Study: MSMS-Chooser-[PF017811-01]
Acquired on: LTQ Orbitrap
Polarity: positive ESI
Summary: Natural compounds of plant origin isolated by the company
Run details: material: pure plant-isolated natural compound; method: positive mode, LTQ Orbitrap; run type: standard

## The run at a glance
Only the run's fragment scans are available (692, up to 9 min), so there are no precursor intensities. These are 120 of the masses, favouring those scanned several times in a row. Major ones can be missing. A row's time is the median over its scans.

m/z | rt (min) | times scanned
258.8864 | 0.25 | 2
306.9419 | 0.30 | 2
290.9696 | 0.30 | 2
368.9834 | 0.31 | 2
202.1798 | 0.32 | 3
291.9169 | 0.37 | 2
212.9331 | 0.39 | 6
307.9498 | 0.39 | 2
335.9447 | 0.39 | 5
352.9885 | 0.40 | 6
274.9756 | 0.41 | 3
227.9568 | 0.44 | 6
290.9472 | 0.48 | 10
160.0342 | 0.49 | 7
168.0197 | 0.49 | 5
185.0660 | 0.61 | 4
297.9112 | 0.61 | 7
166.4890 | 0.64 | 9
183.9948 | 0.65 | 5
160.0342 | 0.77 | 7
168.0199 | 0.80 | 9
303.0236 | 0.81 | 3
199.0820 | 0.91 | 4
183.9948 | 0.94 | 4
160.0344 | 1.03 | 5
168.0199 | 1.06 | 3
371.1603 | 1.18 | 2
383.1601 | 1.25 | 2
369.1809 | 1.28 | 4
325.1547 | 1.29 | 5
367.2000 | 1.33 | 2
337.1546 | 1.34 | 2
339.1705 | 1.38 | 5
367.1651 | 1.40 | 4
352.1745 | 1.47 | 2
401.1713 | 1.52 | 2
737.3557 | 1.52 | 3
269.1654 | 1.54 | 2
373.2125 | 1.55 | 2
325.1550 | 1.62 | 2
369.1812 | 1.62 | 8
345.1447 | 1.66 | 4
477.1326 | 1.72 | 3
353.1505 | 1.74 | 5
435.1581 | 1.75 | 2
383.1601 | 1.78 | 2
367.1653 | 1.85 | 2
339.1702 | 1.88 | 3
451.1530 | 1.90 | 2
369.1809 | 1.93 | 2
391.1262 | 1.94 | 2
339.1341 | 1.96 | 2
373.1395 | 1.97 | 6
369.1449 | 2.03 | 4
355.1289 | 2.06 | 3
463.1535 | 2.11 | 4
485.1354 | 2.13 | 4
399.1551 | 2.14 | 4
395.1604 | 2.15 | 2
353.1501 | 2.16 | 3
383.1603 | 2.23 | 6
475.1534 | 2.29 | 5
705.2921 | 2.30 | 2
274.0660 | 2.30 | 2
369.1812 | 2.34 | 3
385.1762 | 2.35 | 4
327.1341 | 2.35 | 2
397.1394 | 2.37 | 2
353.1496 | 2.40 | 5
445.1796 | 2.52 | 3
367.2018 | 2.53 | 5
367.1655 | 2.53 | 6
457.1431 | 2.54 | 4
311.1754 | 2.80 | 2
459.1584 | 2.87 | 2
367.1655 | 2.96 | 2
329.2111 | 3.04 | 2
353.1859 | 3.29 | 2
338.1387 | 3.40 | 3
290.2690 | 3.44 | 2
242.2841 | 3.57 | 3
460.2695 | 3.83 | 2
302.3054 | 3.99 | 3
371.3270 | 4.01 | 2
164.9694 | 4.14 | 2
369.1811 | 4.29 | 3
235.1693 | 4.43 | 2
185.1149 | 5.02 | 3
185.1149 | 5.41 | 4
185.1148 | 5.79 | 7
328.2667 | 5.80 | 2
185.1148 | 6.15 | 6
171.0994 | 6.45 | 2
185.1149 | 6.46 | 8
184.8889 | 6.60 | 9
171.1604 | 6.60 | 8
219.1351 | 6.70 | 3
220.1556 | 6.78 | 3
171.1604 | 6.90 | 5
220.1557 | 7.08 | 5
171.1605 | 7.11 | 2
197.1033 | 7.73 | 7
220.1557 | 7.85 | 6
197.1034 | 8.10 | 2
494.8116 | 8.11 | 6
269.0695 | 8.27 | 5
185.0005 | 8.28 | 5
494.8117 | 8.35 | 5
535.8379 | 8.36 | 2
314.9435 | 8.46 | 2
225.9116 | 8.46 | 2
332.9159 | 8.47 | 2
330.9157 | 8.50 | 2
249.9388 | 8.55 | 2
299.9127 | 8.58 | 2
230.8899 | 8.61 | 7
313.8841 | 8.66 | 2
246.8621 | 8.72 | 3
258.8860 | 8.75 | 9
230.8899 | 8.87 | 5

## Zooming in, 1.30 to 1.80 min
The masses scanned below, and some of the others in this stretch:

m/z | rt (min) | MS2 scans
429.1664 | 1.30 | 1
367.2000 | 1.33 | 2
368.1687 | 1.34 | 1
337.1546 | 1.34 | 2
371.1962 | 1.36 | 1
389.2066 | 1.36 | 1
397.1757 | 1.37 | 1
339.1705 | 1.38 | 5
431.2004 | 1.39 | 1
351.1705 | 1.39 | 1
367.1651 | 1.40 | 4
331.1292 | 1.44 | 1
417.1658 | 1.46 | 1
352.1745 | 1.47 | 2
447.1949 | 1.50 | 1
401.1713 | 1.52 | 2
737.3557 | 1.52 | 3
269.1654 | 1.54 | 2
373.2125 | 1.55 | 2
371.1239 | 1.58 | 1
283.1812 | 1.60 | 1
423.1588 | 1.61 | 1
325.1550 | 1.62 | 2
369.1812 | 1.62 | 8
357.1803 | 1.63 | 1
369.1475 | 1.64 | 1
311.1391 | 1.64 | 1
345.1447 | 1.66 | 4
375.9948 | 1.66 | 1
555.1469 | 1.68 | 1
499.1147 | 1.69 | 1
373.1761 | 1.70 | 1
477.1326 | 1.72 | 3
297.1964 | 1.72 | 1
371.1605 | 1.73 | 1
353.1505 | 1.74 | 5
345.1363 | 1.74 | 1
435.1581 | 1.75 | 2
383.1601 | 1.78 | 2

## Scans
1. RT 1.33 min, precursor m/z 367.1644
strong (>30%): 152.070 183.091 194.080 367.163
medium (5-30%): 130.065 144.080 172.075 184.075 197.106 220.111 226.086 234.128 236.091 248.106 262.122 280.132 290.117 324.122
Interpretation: Likely formula C21H22N2O4 ([M+H]+, ion C21H23N2O4+). (p = 0.93).
Ranked candidates for C21H22N2O4 [M+H]+: COC(=O)C1C2CC(=O)c3[nH]c4ccccc4c3CC1N(C)C=C2C(C)=O: 11%; other: 89%

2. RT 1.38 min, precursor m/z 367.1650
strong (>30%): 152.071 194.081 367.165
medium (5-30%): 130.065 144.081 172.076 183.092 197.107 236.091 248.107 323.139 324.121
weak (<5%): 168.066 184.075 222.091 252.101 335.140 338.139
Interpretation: Likely formula C21H22N2O4 ([M+H]+, ion C21H23N2O4+). (p = 0.95).
Ranked candidates for C21H22N2O4 [M+H]+: COC(=O)C1C2CC(=O)c3[nH]c4ccccc4c3CC1N(C)C=C2C(C)=O: 11%; other: 89%

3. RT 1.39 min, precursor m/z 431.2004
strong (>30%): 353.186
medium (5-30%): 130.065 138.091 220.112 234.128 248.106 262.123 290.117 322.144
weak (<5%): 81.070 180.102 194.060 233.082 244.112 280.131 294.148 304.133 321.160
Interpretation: By mass alone: 138.091 C8H12NO+, 130.065 C9H8N+. Ranked ion formulas (unconfirmed): C23H31N2O4S+, score 0.50. The first would be C23H30N2O4S as [M+H]+. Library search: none.

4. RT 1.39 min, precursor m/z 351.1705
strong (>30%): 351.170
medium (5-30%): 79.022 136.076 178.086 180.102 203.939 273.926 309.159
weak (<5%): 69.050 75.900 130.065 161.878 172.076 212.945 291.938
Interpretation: Losses from the precursor: C2H2O to 309.159. Ion formula probably C21H23N2O3+. (p = 0.68)

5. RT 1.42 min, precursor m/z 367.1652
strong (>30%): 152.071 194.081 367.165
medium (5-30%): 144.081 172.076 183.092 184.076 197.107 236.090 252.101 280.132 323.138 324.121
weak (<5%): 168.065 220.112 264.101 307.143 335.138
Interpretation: Likely formula C21H22N2O4 ([M+H]+, ion C21H23N2O4+). (p = 0.96).
Ranked candidates for C21H22N2O4 [M+H]+: COC(=O)C1C2CC(=O)c3[nH]c4ccccc4c3CC1N(C)C=C2C(C)=O: 11%; other: 89%

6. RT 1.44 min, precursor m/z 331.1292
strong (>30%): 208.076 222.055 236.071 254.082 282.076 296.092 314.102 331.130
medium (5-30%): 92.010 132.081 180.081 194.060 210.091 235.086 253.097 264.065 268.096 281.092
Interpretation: Losses from the precursor: NH3 to 314.102, H2O + NH3 to 296.092. Assigned ions: 314.102 C17H16NO5+, 236.071 C15H10NO2+. Ion formula probably C17H19N2O5+. (p = 0.82)

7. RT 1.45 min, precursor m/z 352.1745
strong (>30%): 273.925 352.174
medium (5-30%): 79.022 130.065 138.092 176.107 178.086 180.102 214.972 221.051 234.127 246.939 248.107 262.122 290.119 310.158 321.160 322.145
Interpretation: By mass alone: 138.092 C8H12NO+, 130.065 C9H8N+. Formula: undetermined. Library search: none.

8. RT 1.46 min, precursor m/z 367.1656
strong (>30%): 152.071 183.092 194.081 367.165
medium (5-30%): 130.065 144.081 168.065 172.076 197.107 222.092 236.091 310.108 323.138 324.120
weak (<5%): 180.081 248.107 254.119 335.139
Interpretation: Likely formula C21H22N2O4 ([M+H]+, ion C21H23N2O4+). (p = 0.95).
Ranked candidates for C21H22N2O4 [M+H]+: COC(=O)C1C2CC(=O)c3[nH]c4ccccc4c3CC1N(C)C=C2C(C)=O: 11%; other: 89%

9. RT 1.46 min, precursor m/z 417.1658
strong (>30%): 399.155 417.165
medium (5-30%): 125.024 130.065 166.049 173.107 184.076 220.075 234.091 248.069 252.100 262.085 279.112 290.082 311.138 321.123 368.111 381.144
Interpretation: Ion formula probably C21H25N2O7+. (p = 0.80)

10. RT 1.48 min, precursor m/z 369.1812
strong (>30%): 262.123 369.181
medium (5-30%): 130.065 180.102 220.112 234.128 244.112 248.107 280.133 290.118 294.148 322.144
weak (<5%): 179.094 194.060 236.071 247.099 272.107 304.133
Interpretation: C21H24N2O4, [M+H]+, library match (level 2). SMILES C[N+]1([O-])CC(=CC)C2CC(=O)c3[nH]c4ccccc4c3CC1C2C(=O)OC. Belongs to Vobasan alkaloids.

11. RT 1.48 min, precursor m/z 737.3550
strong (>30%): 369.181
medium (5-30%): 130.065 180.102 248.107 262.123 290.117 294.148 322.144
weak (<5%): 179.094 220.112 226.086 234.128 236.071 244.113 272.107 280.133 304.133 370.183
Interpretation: Peaks explained: 369.181 C21H25N2O4+, 322.144 C20H20NO3+, 262.123 C18H16NO+. The ion is C42H49N4O8+. (p = 0.99) Likely class: Vobasan alkaloids.

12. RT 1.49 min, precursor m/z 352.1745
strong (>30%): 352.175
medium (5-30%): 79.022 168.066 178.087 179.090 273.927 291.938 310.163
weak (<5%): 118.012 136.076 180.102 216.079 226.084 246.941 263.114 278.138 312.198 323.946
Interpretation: Losses from the precursor: C2H2O to 310.163. By mass alone: 168.066 C8H10NO3+, 136.076 C8H10NO+. Formula: undetermined. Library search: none.

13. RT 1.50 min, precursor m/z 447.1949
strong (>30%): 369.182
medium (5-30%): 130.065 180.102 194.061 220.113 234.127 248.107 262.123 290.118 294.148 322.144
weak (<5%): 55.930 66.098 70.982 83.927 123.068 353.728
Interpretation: By mass alone: 130.065 C9H8N+. Ranked ion formulas (unconfirmed): C23H31N2O5S+, score 0.43. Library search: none.

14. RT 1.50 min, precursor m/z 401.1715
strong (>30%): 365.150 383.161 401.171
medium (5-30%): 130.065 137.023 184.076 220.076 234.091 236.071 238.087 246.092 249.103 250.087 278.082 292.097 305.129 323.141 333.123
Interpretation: Likely formula C21H24N2O6 ([M+H]+, ion C21H25N2O6+). (p = 0.93)

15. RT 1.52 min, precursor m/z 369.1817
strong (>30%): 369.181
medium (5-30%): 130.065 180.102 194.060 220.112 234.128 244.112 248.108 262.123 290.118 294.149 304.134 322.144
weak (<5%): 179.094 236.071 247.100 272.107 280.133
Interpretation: Assigned ions: 322.144 C20H20NO3+, 290.118 C19H16NO2+, 262.123 C18H16NO+, 248.108 C17H14NO+, 234.128 C17H16N+, 180.102 C10H14NO2+. Level 3: C21H24N2O4 | [M+H]+ | C[N+]1([O-])CC(=CC)C2CC(=O)c3[nH]c4ccccc4c3CC1C2C(=O)OC or isomer

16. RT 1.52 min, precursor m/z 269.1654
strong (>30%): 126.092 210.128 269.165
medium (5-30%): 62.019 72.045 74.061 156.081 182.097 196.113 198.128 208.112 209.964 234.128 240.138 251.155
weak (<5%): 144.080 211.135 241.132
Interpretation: Losses from the precursor: H2O + NH3 to 234.128. Peaks explained: 210.128 C15H16N+, 208.112 C15H14N+, 198.128 C14H16N+, 156.081 C11H10N+, 126.092 C7H12NO+, 72.045 C3H6NO+. Ion formula probably C17H21N2O+. (p = 0.63)

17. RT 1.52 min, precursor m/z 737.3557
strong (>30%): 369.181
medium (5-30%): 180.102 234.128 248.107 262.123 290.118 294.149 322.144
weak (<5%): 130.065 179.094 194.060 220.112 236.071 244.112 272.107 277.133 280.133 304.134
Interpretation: The ion is C42H49N4O8+. (p = 0.99) Likely class: Vobasan alkaloids.

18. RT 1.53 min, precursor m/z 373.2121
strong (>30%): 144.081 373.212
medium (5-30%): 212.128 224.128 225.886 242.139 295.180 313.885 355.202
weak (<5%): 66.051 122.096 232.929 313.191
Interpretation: Likely formula C21H28N2O4 ([M+H]+, ion C21H29N2O4+). (p = 0.97)

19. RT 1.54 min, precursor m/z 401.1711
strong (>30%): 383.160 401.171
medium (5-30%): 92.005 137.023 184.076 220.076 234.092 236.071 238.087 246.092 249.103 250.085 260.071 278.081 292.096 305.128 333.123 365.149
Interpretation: Likely formula C21H24N2O6 ([M+H]+, ion C21H25N2O6+). (p = 0.95)

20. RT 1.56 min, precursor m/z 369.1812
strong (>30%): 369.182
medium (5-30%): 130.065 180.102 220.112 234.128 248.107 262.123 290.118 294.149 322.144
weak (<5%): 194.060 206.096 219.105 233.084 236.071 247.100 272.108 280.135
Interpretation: Assigned ions: 322.144 C20H20NO3+, 290.118 C19H16NO2+, 262.123 C18H16NO+, 248.107 C17H14NO+. Level 3: C21H24N2O4 | [M+H]+ | CC=C1C[N+](C)([O-])C2Cc3c([nH]c4ccccc34)C(=O)CC1C2C(=O)OC or isomer. (Alkaloids and derivatives > Vobasan alkaloids)

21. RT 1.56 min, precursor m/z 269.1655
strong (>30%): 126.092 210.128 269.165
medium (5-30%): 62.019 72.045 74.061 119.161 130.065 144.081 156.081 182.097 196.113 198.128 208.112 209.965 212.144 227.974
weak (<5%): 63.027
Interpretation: Ion formula probably C17H21N2O+. (p = 0.63)

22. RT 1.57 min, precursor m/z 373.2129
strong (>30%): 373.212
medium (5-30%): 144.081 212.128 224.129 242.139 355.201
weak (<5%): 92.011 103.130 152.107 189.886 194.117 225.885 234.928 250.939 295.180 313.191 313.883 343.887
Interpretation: Assigned product ions: 355.201 C21H27N2O3+, 242.139 C12H20NO4+, 212.128 C11H18NO3+, 144.081 C10H10N+. Likely formula C21H28N2O4 ([M+H]+, ion C21H29N2O4+). (p = 0.97)

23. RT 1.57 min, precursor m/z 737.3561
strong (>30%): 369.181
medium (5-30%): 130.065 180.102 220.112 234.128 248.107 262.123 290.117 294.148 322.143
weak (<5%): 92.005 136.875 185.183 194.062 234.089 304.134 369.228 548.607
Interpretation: The ion is C42H49N4O8+. (p = 0.99) Likely class: Vobasan alkaloids.

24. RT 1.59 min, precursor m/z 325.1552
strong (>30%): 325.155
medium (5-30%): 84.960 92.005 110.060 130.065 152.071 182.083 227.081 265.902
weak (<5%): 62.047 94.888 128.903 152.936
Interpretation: Likely formula C19H20N2O3 ([M+H]+, ion C19H21N2O3+). (p = 0.81)

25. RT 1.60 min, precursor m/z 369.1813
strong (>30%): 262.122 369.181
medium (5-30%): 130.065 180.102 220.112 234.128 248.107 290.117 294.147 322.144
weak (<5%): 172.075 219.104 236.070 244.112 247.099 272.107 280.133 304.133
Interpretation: [M+H]+ of C21H24N2O4; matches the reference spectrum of CC=C1C[N+](C)([O-])C2Cc3c([nH]c4ccccc34)C(=O)CC1C2C(=O)OC. Compound class: Vobasan alkaloids.

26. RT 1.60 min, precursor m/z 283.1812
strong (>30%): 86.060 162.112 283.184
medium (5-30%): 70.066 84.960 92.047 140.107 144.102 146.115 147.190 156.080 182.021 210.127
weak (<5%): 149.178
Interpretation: By mass alone: 162.112 C7H16NO3+, 156.080 C11H10N+, 86.060 C4H8NO+, 70.066 C4H8N+. Formula: undetermined. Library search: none.

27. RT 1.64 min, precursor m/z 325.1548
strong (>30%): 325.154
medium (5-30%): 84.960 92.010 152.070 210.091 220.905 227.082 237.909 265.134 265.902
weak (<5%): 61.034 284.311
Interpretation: Losses from the precursor: C2H4O2 to 265.134. Assigned product ions: 265.134 C17H17N2O+, 227.082 C13H11N2O2+, 210.091 C14H12NO+, 152.070 C8H10NO2+. Ion formula probably C19H21N2O3+. (p = 0.87)

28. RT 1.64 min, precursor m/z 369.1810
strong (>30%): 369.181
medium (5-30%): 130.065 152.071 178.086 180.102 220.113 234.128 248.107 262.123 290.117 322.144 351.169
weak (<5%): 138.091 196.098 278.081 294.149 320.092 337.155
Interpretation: Level 3: C21H24N2O4 | [M+H]+ | c1cccc2[nH]c3c(c12)CC1C(C(=O)OC)C(CC3=O)C(=CC)C[N+]1(C)[O-] or isomer

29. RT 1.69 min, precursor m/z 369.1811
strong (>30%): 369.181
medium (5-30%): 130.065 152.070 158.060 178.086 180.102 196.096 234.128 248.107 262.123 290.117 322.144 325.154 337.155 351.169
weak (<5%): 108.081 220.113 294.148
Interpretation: Losses from the precursor: CH4O to 337.155, C2H5NO2 to 294.148. Likely CC=C1C[N+](C)([O-])C2Cc3c([nH]c4ccccc34)C(=O)CC1C2C(=O)OC or a close isomer (C21H24N2O4, [M+H]+). This scan alone may not settle the call. (p = 0.75).
Ranked candidates for C21H24N2O4 [M+H]+: CC=C1C[N+](C)([O-])C2Cc3c([nH]c4ccccc34)C(=O)CC1C2C(=O)OC: 45%; 16-Epivoacarpine, CC=C1CN2C3Cc4c([nH]c5ccccc45)C2(O)CC1C3(CO)C(=O)OC: 4%; CC=C1CNC2Cc3c([nH]c4ccccc34)C(=O)CC1C2(CO)C(=O)OC (in silico): 3%; other: 48%

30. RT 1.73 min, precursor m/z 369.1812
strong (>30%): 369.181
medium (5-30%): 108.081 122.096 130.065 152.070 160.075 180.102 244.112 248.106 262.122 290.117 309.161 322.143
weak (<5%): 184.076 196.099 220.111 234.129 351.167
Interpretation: Losses from the precursor: C2H4O2 to 309.161. Ranked ion formulas (unconfirmed): C21H25N2O4+, score 0.89. The first would be C21H24N2O4 as [M+H]+. Under C21H25N2O4+: peaks explained: 248.106 C17H14NO+, 160.075 C10H10NO+. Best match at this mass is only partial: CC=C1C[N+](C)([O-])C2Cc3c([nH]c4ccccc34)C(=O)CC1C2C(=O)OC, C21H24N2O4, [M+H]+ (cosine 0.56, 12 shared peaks).

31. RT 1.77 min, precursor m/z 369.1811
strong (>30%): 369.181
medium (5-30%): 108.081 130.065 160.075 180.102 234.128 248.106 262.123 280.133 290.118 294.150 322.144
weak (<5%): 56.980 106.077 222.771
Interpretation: Losses from the precursor: C2H5NO2 to 294.150. Likely CC=C1C[N+](C)([O-])C2Cc3c([nH]c4ccccc34)C(=O)CC1C2C(=O)OC (C21H24N2O4, [M+H]+). (p = 0.86).
Ranked candidates for C21H24N2O4 [M+H]+: CC=C1C[N+](C)([O-])C2Cc3c([nH]c4ccccc34)C(=O)CC1C2C(=O)OC: 86%; other: 14%

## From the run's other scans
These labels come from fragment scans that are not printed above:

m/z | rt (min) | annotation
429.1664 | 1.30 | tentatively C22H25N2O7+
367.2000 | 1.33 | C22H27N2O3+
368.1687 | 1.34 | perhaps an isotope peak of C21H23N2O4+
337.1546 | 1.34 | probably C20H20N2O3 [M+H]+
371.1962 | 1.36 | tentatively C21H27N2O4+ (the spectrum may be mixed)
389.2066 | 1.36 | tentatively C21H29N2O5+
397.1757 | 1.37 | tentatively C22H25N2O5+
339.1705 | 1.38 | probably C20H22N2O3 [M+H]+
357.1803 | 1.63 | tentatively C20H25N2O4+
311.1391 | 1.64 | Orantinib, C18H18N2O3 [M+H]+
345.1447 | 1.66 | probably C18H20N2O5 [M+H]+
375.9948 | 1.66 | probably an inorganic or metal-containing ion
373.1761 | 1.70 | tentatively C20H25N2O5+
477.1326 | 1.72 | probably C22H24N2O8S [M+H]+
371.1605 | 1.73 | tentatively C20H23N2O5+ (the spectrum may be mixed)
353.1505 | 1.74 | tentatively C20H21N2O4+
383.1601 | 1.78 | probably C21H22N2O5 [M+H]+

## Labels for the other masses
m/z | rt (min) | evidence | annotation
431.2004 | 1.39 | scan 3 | unknown
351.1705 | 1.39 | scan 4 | tentatively C21H23N2O3+
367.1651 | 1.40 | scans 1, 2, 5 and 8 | probably C21H22N2O4 [M+H]+
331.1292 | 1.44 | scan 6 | tentatively C17H19N2O5+
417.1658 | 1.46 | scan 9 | tentatively C21H25N2O7+
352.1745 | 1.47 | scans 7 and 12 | unknown
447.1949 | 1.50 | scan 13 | unknown
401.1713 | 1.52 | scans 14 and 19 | probably C21H24N2O6 [M+H]+
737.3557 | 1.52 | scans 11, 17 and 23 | C42H49N4O8+
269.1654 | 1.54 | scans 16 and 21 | tentatively C17H21N2O+
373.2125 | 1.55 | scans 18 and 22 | probably C21H28N2O4 [M+H]+
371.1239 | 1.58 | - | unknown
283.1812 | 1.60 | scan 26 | unknown
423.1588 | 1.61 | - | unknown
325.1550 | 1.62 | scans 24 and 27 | probably C19H20N2O3 [M+H]+
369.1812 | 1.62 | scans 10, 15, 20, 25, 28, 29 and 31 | putatively CC=C1C[N+](C)([O-])C2Cc3c([nH]c4ccccc34)C(=O)CC1C2C(=O)OC, C21H24N2O4 [M+H]+
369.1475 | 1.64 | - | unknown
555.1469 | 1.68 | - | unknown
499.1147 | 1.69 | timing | probably [M+Na]+ of the molecule that gives 477.1326 (C22H24N2O8S)
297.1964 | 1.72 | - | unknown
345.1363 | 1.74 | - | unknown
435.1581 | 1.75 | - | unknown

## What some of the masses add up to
- At 1.72 min, 2 masses probably come from one molecule, C22H24N2O8S: 477.1326 [M+H]+ and 499.1147 [M+Na]+.